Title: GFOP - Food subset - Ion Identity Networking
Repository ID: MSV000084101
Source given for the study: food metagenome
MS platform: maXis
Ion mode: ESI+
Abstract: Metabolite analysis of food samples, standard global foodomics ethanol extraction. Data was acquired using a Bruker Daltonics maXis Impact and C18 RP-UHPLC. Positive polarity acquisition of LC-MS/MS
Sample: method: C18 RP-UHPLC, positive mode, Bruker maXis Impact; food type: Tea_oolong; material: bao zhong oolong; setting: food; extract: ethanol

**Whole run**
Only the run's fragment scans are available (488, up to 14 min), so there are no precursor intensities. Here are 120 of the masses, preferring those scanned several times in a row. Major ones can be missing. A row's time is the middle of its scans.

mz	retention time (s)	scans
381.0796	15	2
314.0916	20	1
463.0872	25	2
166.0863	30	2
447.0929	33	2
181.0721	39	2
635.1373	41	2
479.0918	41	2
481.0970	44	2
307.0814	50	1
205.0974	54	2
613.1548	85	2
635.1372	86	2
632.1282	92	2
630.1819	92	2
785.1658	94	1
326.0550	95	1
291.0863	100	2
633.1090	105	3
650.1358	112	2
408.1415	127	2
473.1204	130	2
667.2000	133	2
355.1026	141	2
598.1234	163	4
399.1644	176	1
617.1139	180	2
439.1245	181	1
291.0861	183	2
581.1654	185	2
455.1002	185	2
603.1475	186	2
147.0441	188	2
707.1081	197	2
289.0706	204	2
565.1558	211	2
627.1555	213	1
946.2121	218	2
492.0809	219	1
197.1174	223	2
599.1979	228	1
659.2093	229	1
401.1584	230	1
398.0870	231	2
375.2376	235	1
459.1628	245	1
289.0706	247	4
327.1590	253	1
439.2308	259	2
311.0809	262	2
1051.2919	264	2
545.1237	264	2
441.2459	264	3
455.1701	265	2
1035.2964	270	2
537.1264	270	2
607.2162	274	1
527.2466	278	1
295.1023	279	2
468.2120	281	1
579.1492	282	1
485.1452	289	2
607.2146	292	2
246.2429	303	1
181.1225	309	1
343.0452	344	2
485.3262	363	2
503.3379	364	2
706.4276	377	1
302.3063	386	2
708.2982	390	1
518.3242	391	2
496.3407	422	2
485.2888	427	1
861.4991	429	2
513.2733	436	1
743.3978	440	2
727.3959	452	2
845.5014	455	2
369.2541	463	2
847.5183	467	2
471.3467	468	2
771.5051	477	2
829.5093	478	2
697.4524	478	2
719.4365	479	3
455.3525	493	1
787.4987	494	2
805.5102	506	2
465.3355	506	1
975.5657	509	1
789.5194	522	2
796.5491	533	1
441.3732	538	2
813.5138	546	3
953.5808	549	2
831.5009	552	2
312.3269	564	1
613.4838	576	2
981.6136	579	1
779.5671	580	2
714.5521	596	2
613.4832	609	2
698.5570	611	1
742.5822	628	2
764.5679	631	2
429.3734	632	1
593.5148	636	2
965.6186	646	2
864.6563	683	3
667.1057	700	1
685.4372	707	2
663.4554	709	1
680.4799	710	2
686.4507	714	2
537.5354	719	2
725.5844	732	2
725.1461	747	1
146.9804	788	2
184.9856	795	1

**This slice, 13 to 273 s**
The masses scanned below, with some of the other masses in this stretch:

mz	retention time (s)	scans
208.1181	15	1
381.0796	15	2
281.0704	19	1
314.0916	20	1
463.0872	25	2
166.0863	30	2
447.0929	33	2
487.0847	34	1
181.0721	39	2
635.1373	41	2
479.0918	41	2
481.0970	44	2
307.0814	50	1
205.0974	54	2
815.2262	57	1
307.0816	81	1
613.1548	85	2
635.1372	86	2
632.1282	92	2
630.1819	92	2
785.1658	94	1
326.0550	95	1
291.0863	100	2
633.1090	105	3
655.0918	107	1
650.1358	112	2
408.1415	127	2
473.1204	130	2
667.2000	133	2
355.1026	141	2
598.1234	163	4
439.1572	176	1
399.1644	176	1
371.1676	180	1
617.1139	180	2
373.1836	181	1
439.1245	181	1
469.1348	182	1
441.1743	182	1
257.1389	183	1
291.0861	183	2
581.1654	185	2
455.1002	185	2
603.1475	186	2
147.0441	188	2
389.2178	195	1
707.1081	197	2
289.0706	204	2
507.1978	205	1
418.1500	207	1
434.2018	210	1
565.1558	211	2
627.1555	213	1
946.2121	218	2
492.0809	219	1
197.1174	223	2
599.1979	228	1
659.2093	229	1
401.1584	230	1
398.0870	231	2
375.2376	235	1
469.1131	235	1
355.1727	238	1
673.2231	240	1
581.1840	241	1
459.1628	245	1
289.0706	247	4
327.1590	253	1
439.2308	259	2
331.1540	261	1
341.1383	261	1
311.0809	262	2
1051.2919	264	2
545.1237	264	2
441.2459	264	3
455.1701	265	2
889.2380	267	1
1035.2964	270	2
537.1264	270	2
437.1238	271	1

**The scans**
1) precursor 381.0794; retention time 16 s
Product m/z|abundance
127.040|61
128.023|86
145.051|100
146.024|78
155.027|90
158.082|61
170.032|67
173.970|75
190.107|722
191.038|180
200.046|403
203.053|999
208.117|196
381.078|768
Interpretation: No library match. Formula: undetermined. Low-mass fragments fit 158.082 C7H12NO3+, 145.051 C7H5N4+.

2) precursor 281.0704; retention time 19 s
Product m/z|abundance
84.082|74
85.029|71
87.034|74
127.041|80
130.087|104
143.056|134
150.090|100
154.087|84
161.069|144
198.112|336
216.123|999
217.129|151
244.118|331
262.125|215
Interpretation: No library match. Formula: undetermined. Low-mass fragments fit 154.087 C8H12NO2+, 85.029 C4H5O2+, 84.082 C5H10N+.

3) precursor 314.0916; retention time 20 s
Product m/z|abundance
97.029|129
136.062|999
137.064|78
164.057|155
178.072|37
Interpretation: [M+H]+ of C11H15N5O4S, probably 5'-Deoxy-5'-(methylsulfinyl)adenosine, C[S+]([O-])CC1OC(n2cnc3c(N)ncnc32)C(O)C1O. Class: 5'-deoxyribonucleosides.
Structure candidates for C11H15N5O4S [M+H]+, most likely first: 5'-Deoxy-5'-(methylsulfinyl)adenosine, C[S+]([O-])CC1OC(n2cnc3c(N)ncnc32)C(O)C1O, p=71%; something else, p=29%
Peaks: m/z 164.057 C6H6N5O+ loss of C5H10O3S; m/z 136.062 C5H6N5+ protonated adenine; m/z 97.029 C5H5O2+

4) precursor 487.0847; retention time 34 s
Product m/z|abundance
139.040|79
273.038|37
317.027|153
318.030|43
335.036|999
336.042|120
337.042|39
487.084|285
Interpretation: Ion formula probably C21H20NaO12+.
Peaks: m/z 487.084 C21H20NaO12+ precursor; m/z 335.036 C13H12NaO9+ loss of C8H8O3; m/z 317.027 C13H10NaO8+ loss of C8H10O4

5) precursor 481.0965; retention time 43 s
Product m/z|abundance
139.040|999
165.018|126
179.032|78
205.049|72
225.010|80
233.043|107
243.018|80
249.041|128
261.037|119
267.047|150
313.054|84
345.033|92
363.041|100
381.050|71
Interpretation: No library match. Tentative formulas, best first: C15H22N4O12P+ 0.15. Low-mass fragments fit 139.040 C7H7O3+.

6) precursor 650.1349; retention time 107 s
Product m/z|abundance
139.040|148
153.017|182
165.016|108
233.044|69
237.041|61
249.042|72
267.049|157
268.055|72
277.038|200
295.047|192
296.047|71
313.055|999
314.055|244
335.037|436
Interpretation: Ion formula probably C28H28NO17+.
Peaks: m/z 313.055 C13H13O9+; m/z 295.047 C16H9NO5+•; m/z 233.044 C12H9O5+; m/z 139.040 C7H7O3+

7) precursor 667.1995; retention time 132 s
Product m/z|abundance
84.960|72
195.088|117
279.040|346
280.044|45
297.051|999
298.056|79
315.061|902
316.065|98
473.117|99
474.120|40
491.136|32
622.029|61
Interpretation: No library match. Tentative formulas, best first: C29H35N2O16+ 0.22.

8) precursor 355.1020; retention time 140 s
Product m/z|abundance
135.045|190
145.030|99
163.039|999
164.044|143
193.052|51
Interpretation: Tentatively Chlorogenic Acid, O=C(C=Cc1ccc(O)c(O)c1)OC1CC(O)(C(=O)O)CC(O)C1O (C16H18O9, [M+H]+).
Structure candidates for C16H18O9 [M+H]+, most likely first: Chlorogenic Acid, O=C(C=Cc1ccc(O)c(O)c1)OC1CC(O)(C(=O)O)CC(O)C1O, p=58%; Cryptochlorogenic acid, O=C(C=Cc1ccc(O)c(O)c1)OC1C(O)CC(O)(C(=O)O)CC1O, p=4%; something else, p=38%
Peaks: m/z 163.039 C9H7O3+ loss of C7H12O6; m/z 135.045 C8H7O2+

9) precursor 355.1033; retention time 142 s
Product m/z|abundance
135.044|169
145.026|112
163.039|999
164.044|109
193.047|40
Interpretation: Tentatively Chlorogenic Acid, O=C(C=Cc1ccc(O)c(O)c1)OC1CC(O)(C(=O)O)CC(O)C1O (C16H18O9, [M+H]+).
Structure candidates for C16H18O9 [M+H]+, most likely first: Chlorogenic Acid, O=C(C=Cc1ccc(O)c(O)c1)OC1CC(O)(C(=O)O)CC(O)C1O, p=58%; Cryptochlorogenic acid, O=C(C=Cc1ccc(O)c(O)c1)OC1C(O)CC(O)(C(=O)O)CC1O, p=4%; something else, p=38%
Peaks: m/z 163.039 C9H7O3+ loss of C7H12O6; m/z 135.044 C8H7O2+

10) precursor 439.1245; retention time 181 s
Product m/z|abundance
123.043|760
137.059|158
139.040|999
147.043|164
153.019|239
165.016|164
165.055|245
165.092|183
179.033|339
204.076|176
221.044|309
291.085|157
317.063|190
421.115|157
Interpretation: C20H23O11+; most likely C20H22O11 as [M+H]+. No structure assigned.
Structure candidates for C20H22O11 [M+H]+, most likely first: Oc1ccc(C2Oc3cc(OC4OC(O)C(O)C(O)C4O)cc(O)c3CC2O)cc1O (in silico), p=11%; Loquatoside, Oc1cc(O)c2c(c1)OC(c1ccc(O)c(O)c1)C(OC1OCC(O)C(O)C1O)C2O, p=6%; something else, p=83%
Peaks: m/z 421.115 C20H21O10+ loss of H2O; m/z 221.044 C11H9O5+; m/z 179.033 C9H7O4+; m/z 165.092 C10H13O2+; m/z 165.055 C9H9O3+; m/z 153.019 C7H5O4+; m/z 123.043 C7H7O2+

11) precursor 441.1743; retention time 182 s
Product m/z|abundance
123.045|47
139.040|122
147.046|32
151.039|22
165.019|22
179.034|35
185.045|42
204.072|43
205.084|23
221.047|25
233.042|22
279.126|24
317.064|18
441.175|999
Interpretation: [M+Na]+ of C19H30O10; a weak lead is COc1cc(CCCO)ccc1OC(CO)COC1OC(CO)C(O)C(O)C1O or something close to it.
Structure candidates for C19H30O10 [M+Na]+, most likely first: COc1cc(CCCO)ccc1OC(CO)COC1OC(CO)C(O)C(O)C1O, p=11%; something else, p=89%
Peaks: m/z 441.175 C19H30NaO10+ precursor; m/z 233.042 C10H10NaO5+; m/z 205.084 C10H14NaO3+; m/z 185.045 C8H9O5+; m/z 179.034 C9H7O4+; m/z 165.019 C8H5O4+; m/z 151.039 C8H7O3+; m/z 139.040 C7H7O3+; m/z 123.045 C7H7O2+

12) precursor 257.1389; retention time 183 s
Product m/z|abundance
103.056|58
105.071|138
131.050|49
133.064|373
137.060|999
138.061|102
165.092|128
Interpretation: Tentatively 2-[4-(3-Hydroxypropyl)-2-methoxyphenoxy]-1,3-propanediol, COc1cc(CCCO)ccc1OC(CO)CO (C13H20O5, [M+H]+). Class: Phenol ethers.
Structure candidates for C13H20O5 [M+H]+, most likely first: 2-[4-(3-Hydroxypropyl)-2-methoxyphenoxy]-1,3-propanediol, COc1cc(CCCO)ccc1OC(CO)CO, p=63%; something else, p=37%
Peaks: m/z 165.092 C10H13O2+ loss of C3H8O3; m/z 137.060 C8H9O2+ loss of C5H12O3; m/z 133.064 C9H9O+; m/z 131.050 C9H7O+; m/z 105.071 C8H9+ loss of C5H12O5

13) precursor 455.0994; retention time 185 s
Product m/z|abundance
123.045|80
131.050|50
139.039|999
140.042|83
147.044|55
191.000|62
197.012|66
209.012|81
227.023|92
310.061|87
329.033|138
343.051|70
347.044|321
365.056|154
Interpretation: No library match. Formula: undetermined. Low-mass fragments fit 139.039 C7H7O3+, 123.045 C7H7O2+.

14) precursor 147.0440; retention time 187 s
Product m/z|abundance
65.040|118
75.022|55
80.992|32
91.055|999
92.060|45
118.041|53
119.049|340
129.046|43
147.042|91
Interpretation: Ion formula probably C9H7O2+. The call may need more than this one scan.
Peaks: m/z 119.049 C8H7O+ loss of CO; m/z 91.055 C7H7+ loss of C2O2

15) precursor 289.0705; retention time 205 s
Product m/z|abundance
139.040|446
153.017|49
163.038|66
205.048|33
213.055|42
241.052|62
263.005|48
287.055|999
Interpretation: C15H13O6+; most likely C15H12O6 as [M+H]+. No structure assigned.

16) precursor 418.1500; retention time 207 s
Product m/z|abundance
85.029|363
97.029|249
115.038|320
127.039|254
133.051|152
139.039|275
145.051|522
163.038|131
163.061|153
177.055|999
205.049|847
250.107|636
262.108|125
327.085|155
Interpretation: Tentatively CCN1C(=O)CCC1c1c(O)cc(O)c2c1OC(c1cc(O)c(O)c(O)c1)C(O)C2 (C21H23NO8, [M+H]+). Class: Flavonoids.
Structure candidates for C21H23NO8 [M+H]+, most likely first: CCN1C(=O)CCC1c1c(O)cc(O)c2c1OC(c1cc(O)c(O)c(O)c1)C(O)C2, p=51%; something else, p=49%
Peaks: m/z 327.085 C18H15O6+ loss of C3H9NO2; m/z 262.108 C14H16NO4+ loss of C7H8O4; m/z 250.107 C13H16NO4+ loss of C8H8O4; m/z 205.049 C11H9O4+; m/z 177.055 C10H9O3+; m/z 163.061 C6H11O5+; m/z 139.039 C7H7O3+; m/z 127.039 C6H7O3+; m/z 115.038 C5H7O3+; m/z 97.029 C5H5O2+; m/z 85.029 C4H5O2+

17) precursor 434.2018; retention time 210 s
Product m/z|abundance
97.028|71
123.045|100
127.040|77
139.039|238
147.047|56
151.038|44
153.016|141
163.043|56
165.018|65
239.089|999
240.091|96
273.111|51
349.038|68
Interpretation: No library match. Formula: undetermined. Low-mass fragments fit 139.039 C7H7O3+, 127.040 C6H7O3+, 123.045 C7H7O2+, 97.028 C5H5O2+.

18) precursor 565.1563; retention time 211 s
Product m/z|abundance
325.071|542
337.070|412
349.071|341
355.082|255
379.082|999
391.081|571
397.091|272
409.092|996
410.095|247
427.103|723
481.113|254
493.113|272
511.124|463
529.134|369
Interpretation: Composition C26H29O14+; not identified further.
Peaks: m/z 529.134 C26H25O12+ loss of 2 H2O; m/z 511.124 C26H23O11+ loss of 3 H2O; m/z 493.113 C26H21O10+; m/z 481.113 C25H21O10+; m/z 427.103 C22H19O9+ loss of C4H10O5; m/z 397.091 C21H17O8+ loss of C5H12O6; m/z 355.082 C19H15O7+; m/z 337.070 C19H13O6+; m/z 325.071 C18H13O6+

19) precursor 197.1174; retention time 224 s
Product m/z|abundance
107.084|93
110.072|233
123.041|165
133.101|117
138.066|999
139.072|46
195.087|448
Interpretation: Composition C11H17O3+; not identified further. This scan alone may not settle the call.

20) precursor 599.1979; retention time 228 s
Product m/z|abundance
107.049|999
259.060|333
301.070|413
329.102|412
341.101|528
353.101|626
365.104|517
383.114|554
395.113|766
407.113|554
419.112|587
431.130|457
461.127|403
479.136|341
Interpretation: [M+H]+ of C27H34O15, probably Phloretin + C-Hex, C-Hex, O=C(CCc1ccc(O)cc1)c1c(O)c(C2OC(CO)C(O)C(O)C2O)c(O)c(C2OC(CO)C(O)C(O)C2O)c1O.

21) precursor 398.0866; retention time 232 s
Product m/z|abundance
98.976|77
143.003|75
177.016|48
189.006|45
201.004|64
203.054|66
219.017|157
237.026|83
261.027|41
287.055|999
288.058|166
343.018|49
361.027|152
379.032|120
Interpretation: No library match. Formula: undetermined.

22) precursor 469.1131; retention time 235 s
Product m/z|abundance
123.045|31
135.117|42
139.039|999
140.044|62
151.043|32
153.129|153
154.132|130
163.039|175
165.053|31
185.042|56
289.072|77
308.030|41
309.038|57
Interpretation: Tentatively Epigallocatechin 3-O-caffeate, O=C(C=Cc1ccc(O)c(O)c1)OC1Cc2c(O)cc(O)cc2OC1c1cc(O)c(O)c(O)c1 (C24H20O10, [M+H]+).
Structure candidates for C24H20O10 [M+H]+, most likely first: Epigallocatechin 3-O-caffeate, O=C(C=Cc1ccc(O)c(O)c1)OC1Cc2c(O)cc(O)cc2OC1c1cc(O)c(O)c(O)c1, p=51%; something else, p=49%
Peaks: m/z 289.072 C15H13O6+ loss of C9H8O4; m/z 163.039 C9H7O3+; m/z 139.039 C7H7O3+

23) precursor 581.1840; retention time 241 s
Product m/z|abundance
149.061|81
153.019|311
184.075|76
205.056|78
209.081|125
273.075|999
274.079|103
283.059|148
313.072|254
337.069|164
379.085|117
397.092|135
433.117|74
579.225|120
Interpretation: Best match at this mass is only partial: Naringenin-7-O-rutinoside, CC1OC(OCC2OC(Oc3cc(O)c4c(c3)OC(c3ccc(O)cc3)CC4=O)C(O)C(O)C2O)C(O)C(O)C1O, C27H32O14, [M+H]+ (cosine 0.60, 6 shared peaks). Formula: undetermined.

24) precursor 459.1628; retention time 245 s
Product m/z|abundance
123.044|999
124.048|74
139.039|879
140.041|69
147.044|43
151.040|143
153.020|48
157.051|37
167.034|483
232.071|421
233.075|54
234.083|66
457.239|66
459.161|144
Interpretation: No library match. Formula: undetermined. Low-mass fragments fit 123.044 C7H7O2+.

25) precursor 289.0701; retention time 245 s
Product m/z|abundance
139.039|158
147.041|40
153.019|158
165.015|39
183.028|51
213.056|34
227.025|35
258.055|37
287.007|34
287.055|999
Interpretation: Reads as calcium adduct ion (CaC9H17N2O6+).

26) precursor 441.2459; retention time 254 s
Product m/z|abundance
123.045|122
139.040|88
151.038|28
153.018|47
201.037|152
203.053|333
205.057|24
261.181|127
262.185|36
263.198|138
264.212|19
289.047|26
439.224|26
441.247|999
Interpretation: C21H38NaO8+; most likely C21H38O8 as [M+Na]+. No structure assigned. This scan alone may not settle the call.
Peaks: m/z 441.247 C21H38NaO8+ precursor; m/z 263.198 C15H28NaO2+ loss of C6H10O6; m/z 203.053 C6H12NaO6+; m/z 201.037 C6H10NaO6+; m/z 153.018 C7H5O4+; m/z 151.038 C8H7O3+; m/z 123.045 C7H7O2+

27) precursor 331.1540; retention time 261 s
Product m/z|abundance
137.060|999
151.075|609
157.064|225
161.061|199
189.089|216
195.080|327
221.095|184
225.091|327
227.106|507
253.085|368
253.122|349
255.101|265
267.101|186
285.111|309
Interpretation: Composition C19H23O5+; not identified further.
Peaks: m/z 255.101 C16H15O3+ loss of C3H8O2; m/z 253.122 C17H17O2+ loss of C2H6O3; m/z 253.085 C16H13O3+; m/z 227.106 C15H15O2+ loss of C4H8O3; m/z 225.091 C15H13O2+ loss of C4H10O3; m/z 221.095 C16H13O+; m/z 195.080 C14H11O+ loss of C5H12O4; m/z 161.061 C10H9O2+ loss of C9H14O3; m/z 151.075 C9H11O2+ loss of C10H12O3; m/z 137.060 C8H9O2+ loss of C11H14O3

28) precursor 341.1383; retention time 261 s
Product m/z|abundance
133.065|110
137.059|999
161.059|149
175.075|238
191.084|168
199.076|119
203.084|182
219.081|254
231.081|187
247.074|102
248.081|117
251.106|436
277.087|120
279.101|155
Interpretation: Composition C20H21O5+; not identified further.
Peaks: m/z 279.101 C18H15O3+ loss of C2H6O2; m/z 277.087 C18H13O3+; m/z 251.106 C17H15O2+ loss of C3H6O3; m/z 231.081 C17H11O+; m/z 219.081 C16H11O+ loss of C4H10O4; m/z 199.076 C13H11O2+ loss of C7H10O3; m/z 175.075 C11H11O2+ loss of C9H10O3; m/z 161.059 C10H9O2+ loss of C10H12O3; m/z 137.059 C8H9O2+; m/z 133.065 C9H9O+

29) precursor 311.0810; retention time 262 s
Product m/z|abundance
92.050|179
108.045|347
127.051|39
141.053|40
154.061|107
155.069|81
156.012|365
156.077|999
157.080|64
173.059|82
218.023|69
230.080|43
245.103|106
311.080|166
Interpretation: [M+H]+ of C12H14N4O4S, probably Sulfadimethoxine, COc1cc(NS(=O)(=O)c2ccc(N)cc2)nc(OC)n1.
Structure candidates for C12H14N4O4S [M+H]+, most likely first: Sulfadimethoxine, COc1cc(NS(=O)(=O)c2ccc(N)cc2)nc(OC)n1, p=79%; sulphamoprine, COc1cc(OC)nc(NS(=O)(=O)c2ccc(N)cc2)n1, p=9%; Sulfadoxine, COc1ncnc(NS(=O)(=O)c2ccc(N)cc2)c1OC, p=5%; something else, p=7%
Peaks: m/z 311.080 C12H15N4O4S+ precursor; m/z 245.103 C12H13N4O2+ loss of H2O2S; m/z 218.023 C6H8N3O4S+ from *S(=O)(=O)Nc1cc(OC)nc(OC)n1; m/z 156.077 C6H10N3O2+ from *Nc1cc(OC)nc(OC)n1; m/z 156.012 C6H6NO2S+ from *S(=O)(=O)c1ccc(N)cc1; m/z 154.061 C6H8N3O2+ from *Nc1cc(OC)nc(OC)n1; m/z 108.045 C6H6NO+; m/z 92.050 C6H6N+ from *c1ccc(N)cc1

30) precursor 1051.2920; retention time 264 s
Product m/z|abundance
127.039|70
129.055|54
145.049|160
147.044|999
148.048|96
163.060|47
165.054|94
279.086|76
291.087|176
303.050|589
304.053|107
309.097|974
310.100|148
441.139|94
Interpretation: C47H55O27+; most likely C47H54O27 as [M+H]+. No structure assigned. Class: Flavonoids.
Structure candidates for C47H54O27 [M+H]+, most likely first: Camelliquercetiside A, CC1OC(OCC2OC(Oc3c(-c4ccc(O)c(O)c4)oc4cc(O)cc(O)c4c3=O)C(OC(=O)C=Cc3ccc(O)cc3)C(OC3OCC(O)C(O)C3O)C2O)C(O)C(OC2OC(CO)C(O)C(O)C2O)C1O, p=11%; something else, p=89%
Peaks: m/z 441.139 C20H25O11+; m/z 309.097 C15H17O7+; m/z 303.050 C15H11O7+; m/z 291.087 C15H15O6+; m/z 279.086 C14H15O6+; m/z 165.054 C9H9O3+; m/z 163.060 C6H11O5+; m/z 147.044 C9H7O2+; m/z 145.049 C6H9O4+; m/z 129.055 C6H9O3+; m/z 127.039 C6H7O3+

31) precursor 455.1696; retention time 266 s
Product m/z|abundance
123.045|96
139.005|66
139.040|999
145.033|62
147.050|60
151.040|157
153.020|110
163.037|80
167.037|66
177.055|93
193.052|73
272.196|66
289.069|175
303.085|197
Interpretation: Ion formula probably C25H27O8+. This scan alone may not settle the call.
Peaks: m/z 177.055 C10H9O3+; m/z 151.040 C8H7O3+; m/z 139.040 C7H7O3+

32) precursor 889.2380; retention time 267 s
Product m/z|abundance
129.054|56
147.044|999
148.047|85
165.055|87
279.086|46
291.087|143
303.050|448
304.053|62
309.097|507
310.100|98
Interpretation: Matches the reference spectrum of camelliquercetiside C. Formula C41H44O22, ion [M+H]+, structure CC1OC(OCC2OC(Oc3c(-c4ccc(O)c(O)c4)oc4cc(O)cc(O)c4c3=O)C(OC(=O)C=Cc3ccc(O)cc3)C(OC3OCC(O)C(O)C3O)C2O)C(O)C(O)C1O. A positional isomer or stereoisomer could give the same spectrum.
Peaks: m/z 309.097 C15H17O7+; m/z 303.050 C15H11O7+; m/z 291.087 C15H15O6+; m/z 279.086 C14H15O6+; m/z 165.055 C9H9O3+; m/z 147.044 C9H7O2+; m/z 129.054 C6H9O3+

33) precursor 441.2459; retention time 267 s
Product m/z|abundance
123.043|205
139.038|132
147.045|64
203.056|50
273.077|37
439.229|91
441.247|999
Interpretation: Ion formula probably C21H38NaO8+.
Peaks: m/z 441.247 C21H38NaO8+ precursor; m/z 147.045 C9H7O2+; m/z 139.038 C7H7O3+; m/z 123.043 C7H7O2+

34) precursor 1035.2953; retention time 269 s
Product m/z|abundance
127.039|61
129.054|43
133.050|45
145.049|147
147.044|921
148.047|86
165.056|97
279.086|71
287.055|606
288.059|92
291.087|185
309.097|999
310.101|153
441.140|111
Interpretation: [M+H]+ of C47H54O26; a weak lead is CC1OC(OCC2OC(Oc3c(-c4ccc(O)cc4)oc4cc(O)cc(O)c4c3=O)C(OC(=O)C=Cc3ccc(O)cc3)C(OC3OCC(O)C(O)C3O)C2O)C(O)C(OC2OC(CO)C(O)C(O)C2O)C1O or something close to it. Class: Flavonoids.
Structure candidates for C47H54O26 [M+H]+, most likely first: CC1OC(OCC2OC(Oc3c(-c4ccc(O)cc4)oc4cc(O)cc(O)c4c3=O)C(OC(=O)C=Cc3ccc(O)cc3)C(OC3OCC(O)C(O)C3O)C2O)C(O)C(OC2OC(CO)C(O)C(O)C2O)C1O, p=40%; CC1OC(OCC2OC(Oc3c(-c4ccc(O)cc4)oc4cc(O)cc(O)c4c3=O)C(OC(=O)C=Cc3ccc(O)cc3)C(OC3OC(CO)C(O)C(O)C3O)C2O)C(O)C(OC2OCC(O)C(O)C2O)C1O (in silico), p=4%; something else, p=56%
Peaks: m/z 441.140 C20H25O11+; m/z 309.097 C15H17O7+; m/z 291.087 C15H15O6+; m/z 287.055 C15H11O6+; m/z 279.086 C14H15O6+; m/z 165.056 C9H9O3+; m/z 147.044 C9H7O2+; m/z 145.049 C6H9O4+; m/z 133.050 C5H9O4+; m/z 129.054 C6H9O3+; m/z 127.039 C6H7O3+

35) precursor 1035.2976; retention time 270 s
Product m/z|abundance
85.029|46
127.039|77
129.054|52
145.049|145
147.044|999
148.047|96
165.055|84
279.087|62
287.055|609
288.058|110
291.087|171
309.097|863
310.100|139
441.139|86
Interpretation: [M+H]+ of C47H54O26; a weak lead is CC1OC(OCC2OC(Oc3c(-c4ccc(O)cc4)oc4cc(O)cc(O)c4c3=O)C(OC(=O)C=Cc3ccc(O)cc3)C(OC3OCC(O)C(O)C3O)C2O)C(O)C(OC2OC(CO)C(O)C(O)C2O)C1O or something close to it.
Structure candidates for C47H54O26 [M+H]+, most likely first: CC1OC(OCC2OC(Oc3c(-c4ccc(O)cc4)oc4cc(O)cc(O)c4c3=O)C(OC(=O)C=Cc3ccc(O)cc3)C(OC3OCC(O)C(O)C3O)C2O)C(O)C(OC2OC(CO)C(O)C(O)C2O)C1O, p=40%; CC1OC(OCC2OC(Oc3c(-c4ccc(O)cc4)oc4cc(O)cc(O)c4c3=O)C(OC(=O)C=Cc3ccc(O)cc3)C(OC3OC(CO)C(O)C(O)C3O)C2O)C(O)C(OC2OCC(O)C(O)C2O)C1O (in silico), p=4%; something else, p=56%
Peaks: m/z 441.139 C20H25O11+; m/z 309.097 C15H17O7+; m/z 291.087 C15H15O6+; m/z 287.055 C15H11O6+; m/z 279.087 C14H15O6+; m/z 165.055 C9H9O3+; m/z 147.044 C9H7O2+; m/z 145.049 C6H9O4+; m/z 129.054 C6H9O3+; m/z 127.039 C6H7O3+; m/z 85.029 C4H5O2+

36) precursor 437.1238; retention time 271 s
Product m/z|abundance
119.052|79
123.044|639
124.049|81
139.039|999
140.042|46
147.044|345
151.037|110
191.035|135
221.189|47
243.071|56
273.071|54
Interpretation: C24H21O8+; most likely C24H20O8 as [M+H]+. No structure assigned.
Structure candidates for C24H20O8 [M+H]+, most likely first: O=C(C=Cc1ccc(O)cc1)OC1Cc2c(O)cc(O)cc2OC1c1ccc(O)c(O)c1 (in silico), p=20%; something else, p=80%
Peaks: m/z 147.044 C9H7O2+; m/z 139.039 C7H7O3+; m/z 123.044 C7H7O2+

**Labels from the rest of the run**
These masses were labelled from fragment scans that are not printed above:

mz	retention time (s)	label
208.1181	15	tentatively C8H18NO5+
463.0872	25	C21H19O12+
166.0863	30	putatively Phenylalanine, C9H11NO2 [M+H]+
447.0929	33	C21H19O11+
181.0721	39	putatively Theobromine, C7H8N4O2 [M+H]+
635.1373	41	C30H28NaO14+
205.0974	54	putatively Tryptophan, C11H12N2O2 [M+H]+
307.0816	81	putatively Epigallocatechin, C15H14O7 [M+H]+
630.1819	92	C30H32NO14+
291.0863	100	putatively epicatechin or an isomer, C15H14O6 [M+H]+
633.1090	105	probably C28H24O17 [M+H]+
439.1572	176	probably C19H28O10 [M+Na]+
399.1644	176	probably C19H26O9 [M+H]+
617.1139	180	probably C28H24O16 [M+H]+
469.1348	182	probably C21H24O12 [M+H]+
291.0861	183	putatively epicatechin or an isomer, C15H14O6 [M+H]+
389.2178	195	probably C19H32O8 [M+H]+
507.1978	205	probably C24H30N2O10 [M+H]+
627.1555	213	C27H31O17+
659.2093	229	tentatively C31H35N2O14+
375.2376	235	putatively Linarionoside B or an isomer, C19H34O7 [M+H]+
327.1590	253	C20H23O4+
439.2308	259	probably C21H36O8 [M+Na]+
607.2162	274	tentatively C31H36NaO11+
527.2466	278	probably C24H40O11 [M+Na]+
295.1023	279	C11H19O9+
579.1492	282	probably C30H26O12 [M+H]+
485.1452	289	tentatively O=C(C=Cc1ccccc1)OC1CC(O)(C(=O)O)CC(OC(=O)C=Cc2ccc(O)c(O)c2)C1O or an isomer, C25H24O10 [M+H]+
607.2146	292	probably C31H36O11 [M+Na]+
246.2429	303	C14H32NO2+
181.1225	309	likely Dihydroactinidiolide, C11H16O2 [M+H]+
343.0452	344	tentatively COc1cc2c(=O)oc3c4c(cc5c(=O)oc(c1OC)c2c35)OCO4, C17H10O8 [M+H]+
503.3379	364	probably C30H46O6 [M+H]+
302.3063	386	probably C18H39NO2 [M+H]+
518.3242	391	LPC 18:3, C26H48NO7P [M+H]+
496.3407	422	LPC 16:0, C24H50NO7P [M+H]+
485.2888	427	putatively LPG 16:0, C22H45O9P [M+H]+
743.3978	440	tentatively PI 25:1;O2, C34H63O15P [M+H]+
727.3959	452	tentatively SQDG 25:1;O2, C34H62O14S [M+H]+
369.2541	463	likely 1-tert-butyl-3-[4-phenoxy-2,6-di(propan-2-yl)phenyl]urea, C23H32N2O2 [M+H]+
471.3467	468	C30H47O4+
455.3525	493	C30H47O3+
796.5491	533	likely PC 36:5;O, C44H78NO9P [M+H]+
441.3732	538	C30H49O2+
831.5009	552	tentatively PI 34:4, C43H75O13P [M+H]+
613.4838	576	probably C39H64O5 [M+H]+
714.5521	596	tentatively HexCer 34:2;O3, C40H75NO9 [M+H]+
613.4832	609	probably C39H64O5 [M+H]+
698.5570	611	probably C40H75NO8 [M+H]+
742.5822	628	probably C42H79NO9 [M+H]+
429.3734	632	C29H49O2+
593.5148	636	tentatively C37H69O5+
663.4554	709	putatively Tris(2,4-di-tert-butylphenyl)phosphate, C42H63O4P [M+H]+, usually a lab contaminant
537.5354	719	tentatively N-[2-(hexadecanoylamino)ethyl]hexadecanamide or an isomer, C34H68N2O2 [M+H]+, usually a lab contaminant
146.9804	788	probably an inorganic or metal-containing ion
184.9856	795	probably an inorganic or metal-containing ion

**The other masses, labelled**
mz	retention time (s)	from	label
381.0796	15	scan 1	unassigned
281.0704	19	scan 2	unassigned
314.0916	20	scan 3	likely 5'-Deoxy-5'-(methylsulfinyl)adenosine, C11H15N5O4S [M+H]+
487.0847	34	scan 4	tentatively C21H20NaO12+
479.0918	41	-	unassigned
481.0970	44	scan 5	unassigned
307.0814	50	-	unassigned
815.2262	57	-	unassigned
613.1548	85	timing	probably [2M+H]+ of the molecule that gives 307.0816 (putatively Epigallocatechin)
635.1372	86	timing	probably [2M+Na]+ of the molecule that gives 307.0816 (putatively Epigallocatechin)
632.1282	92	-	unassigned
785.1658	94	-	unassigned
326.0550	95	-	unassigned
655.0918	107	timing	probably [M+Na]+ of the molecule that gives 633.1090 (C28H24O17)
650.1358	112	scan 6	tentatively C28H28NO17+
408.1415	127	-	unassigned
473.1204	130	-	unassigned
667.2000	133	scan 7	unassigned
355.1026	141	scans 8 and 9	tentatively Chlorogenic Acid, C16H18O9 [M+H]+
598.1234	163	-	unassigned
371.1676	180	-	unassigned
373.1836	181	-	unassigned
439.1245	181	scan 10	probably C20H22O11 [M+H]+
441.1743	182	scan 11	tentatively COc1cc(CCCO)ccc1OC(CO)COC1OC(CO)C(O)C(O)C1O or an isomer, C19H30O10 [M+Na]+
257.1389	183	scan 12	tentatively 2-[4-(3-Hydroxypropyl)-2-methoxyphenoxy]-1,3-propanediol, C13H20O5 [M+H]+
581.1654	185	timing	probably [2M+H]+ of the molecule that gives 291.0861 (putatively epicatechin or an isomer)
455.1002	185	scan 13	unassigned
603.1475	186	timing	probably [2M+Na]+ of the molecule that gives 291.0861 (putatively epicatechin or an isomer)
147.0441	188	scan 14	tentatively C9H7O2+
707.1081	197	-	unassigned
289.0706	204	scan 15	probably C15H12O6 [M+H]+
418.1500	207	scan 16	tentatively CCN1C(=O)CCC1c1c(O)cc(O)c2c1OC(c1cc(O)c(O)c(O)c1)C(O)C2, C21H23NO8 [M+H]+
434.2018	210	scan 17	unassigned
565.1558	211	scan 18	C26H29O14+
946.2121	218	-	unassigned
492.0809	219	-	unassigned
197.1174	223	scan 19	probably C11H17O3+
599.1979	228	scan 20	likely Phloretin + C-Hex, C-Hex, C27H34O15 [M+H]+
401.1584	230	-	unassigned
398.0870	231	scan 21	unassigned
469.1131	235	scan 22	tentatively Epigallocatechin 3-O-caffeate, C24H20O10 [M+H]+
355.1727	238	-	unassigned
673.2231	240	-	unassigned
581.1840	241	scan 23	unassigned
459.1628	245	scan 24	unassigned
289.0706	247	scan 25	probably a calcium adduct ion
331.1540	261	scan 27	C19H23O5+
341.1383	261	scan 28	C20H21O5+
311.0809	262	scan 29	likely Sulfadimethoxine, C12H14N4O4S [M+H]+, often an added standard
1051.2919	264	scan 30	probably C47H54O27 [M+H]+
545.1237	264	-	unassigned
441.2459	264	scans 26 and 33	probably C21H38O8 [M+Na]+
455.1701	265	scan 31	tentatively C25H27O8+
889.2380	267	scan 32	putatively camelliquercetiside C or an isomer, C41H44O22 [M+H]+
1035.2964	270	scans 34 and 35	tentatively CC1OC(OCC2OC(Oc3c(-c4ccc(O)cc4)oc4cc(O)cc(O)c4c3=O)C(OC(=O)C=Cc3ccc(O)cc3)C(OC3OCC(O)C(O)C3O)C2O)C(O)C(OC2OC(CO)C(O)C(O)C2O)C1O or an isomer, C47H54O26 [M+H]+
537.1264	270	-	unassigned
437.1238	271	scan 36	probably C24H20O8 [M+H]+
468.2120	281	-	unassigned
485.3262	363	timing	probably [M+H-H2O]+ of the molecule that gives 503.3379 (C30H46O6)
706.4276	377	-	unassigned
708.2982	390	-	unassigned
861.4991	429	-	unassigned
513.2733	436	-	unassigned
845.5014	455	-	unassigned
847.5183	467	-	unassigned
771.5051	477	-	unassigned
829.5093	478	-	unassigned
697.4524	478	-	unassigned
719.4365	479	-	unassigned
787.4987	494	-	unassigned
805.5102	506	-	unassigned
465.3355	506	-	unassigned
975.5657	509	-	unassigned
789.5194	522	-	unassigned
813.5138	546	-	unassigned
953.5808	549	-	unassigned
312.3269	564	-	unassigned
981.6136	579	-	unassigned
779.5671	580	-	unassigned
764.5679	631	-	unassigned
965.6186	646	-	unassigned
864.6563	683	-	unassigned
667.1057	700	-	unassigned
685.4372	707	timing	probably [M+Na]+ of the molecule that gives 663.4554 (putatively Tris(2,4-di-tert-butylphenyl)phosphate), usually a lab contaminant
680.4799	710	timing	probably [M+NH4]+ of the molecule that gives 663.4554 (putatively Tris(2,4-di-tert-butylphenyl)phosphate), usually a lab contaminant
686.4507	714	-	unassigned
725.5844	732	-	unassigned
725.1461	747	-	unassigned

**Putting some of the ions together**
- At 81 s, 3 masses probably come from one molecule, putatively Epigallocatechin (C15H14O7): 307.0816 [M+H]+, 613.1548 [2M+H]+ and 635.1372 [2M+Na]+.
- At 105 s, 2 masses probably come from one molecule, C28H24O17: 633.1090 [M+H]+ and 655.0918 [M+Na]+.
- At 183 s, 3 masses probably come from one molecule, putatively epicatechin or an isomer (C15H14O6): 291.0861 [M+H]+, 581.1654 [2M+H]+ and 603.1475 [2M+Na]+.
- At 364 s, 2 masses probably come from one molecule, C30H46O6: 503.3379 [M+H]+ and 485.3262 [M+H-H2O]+.
- At 709 s, 3 masses probably come from one molecule, putatively Tris(2,4-di-tert-butylphenyl)phosphate (C42H63O4P), usually a lab contaminant: 663.4554 [M+H]+, 685.4372 [M+Na]+ and 680.4799 [M+NH4]+.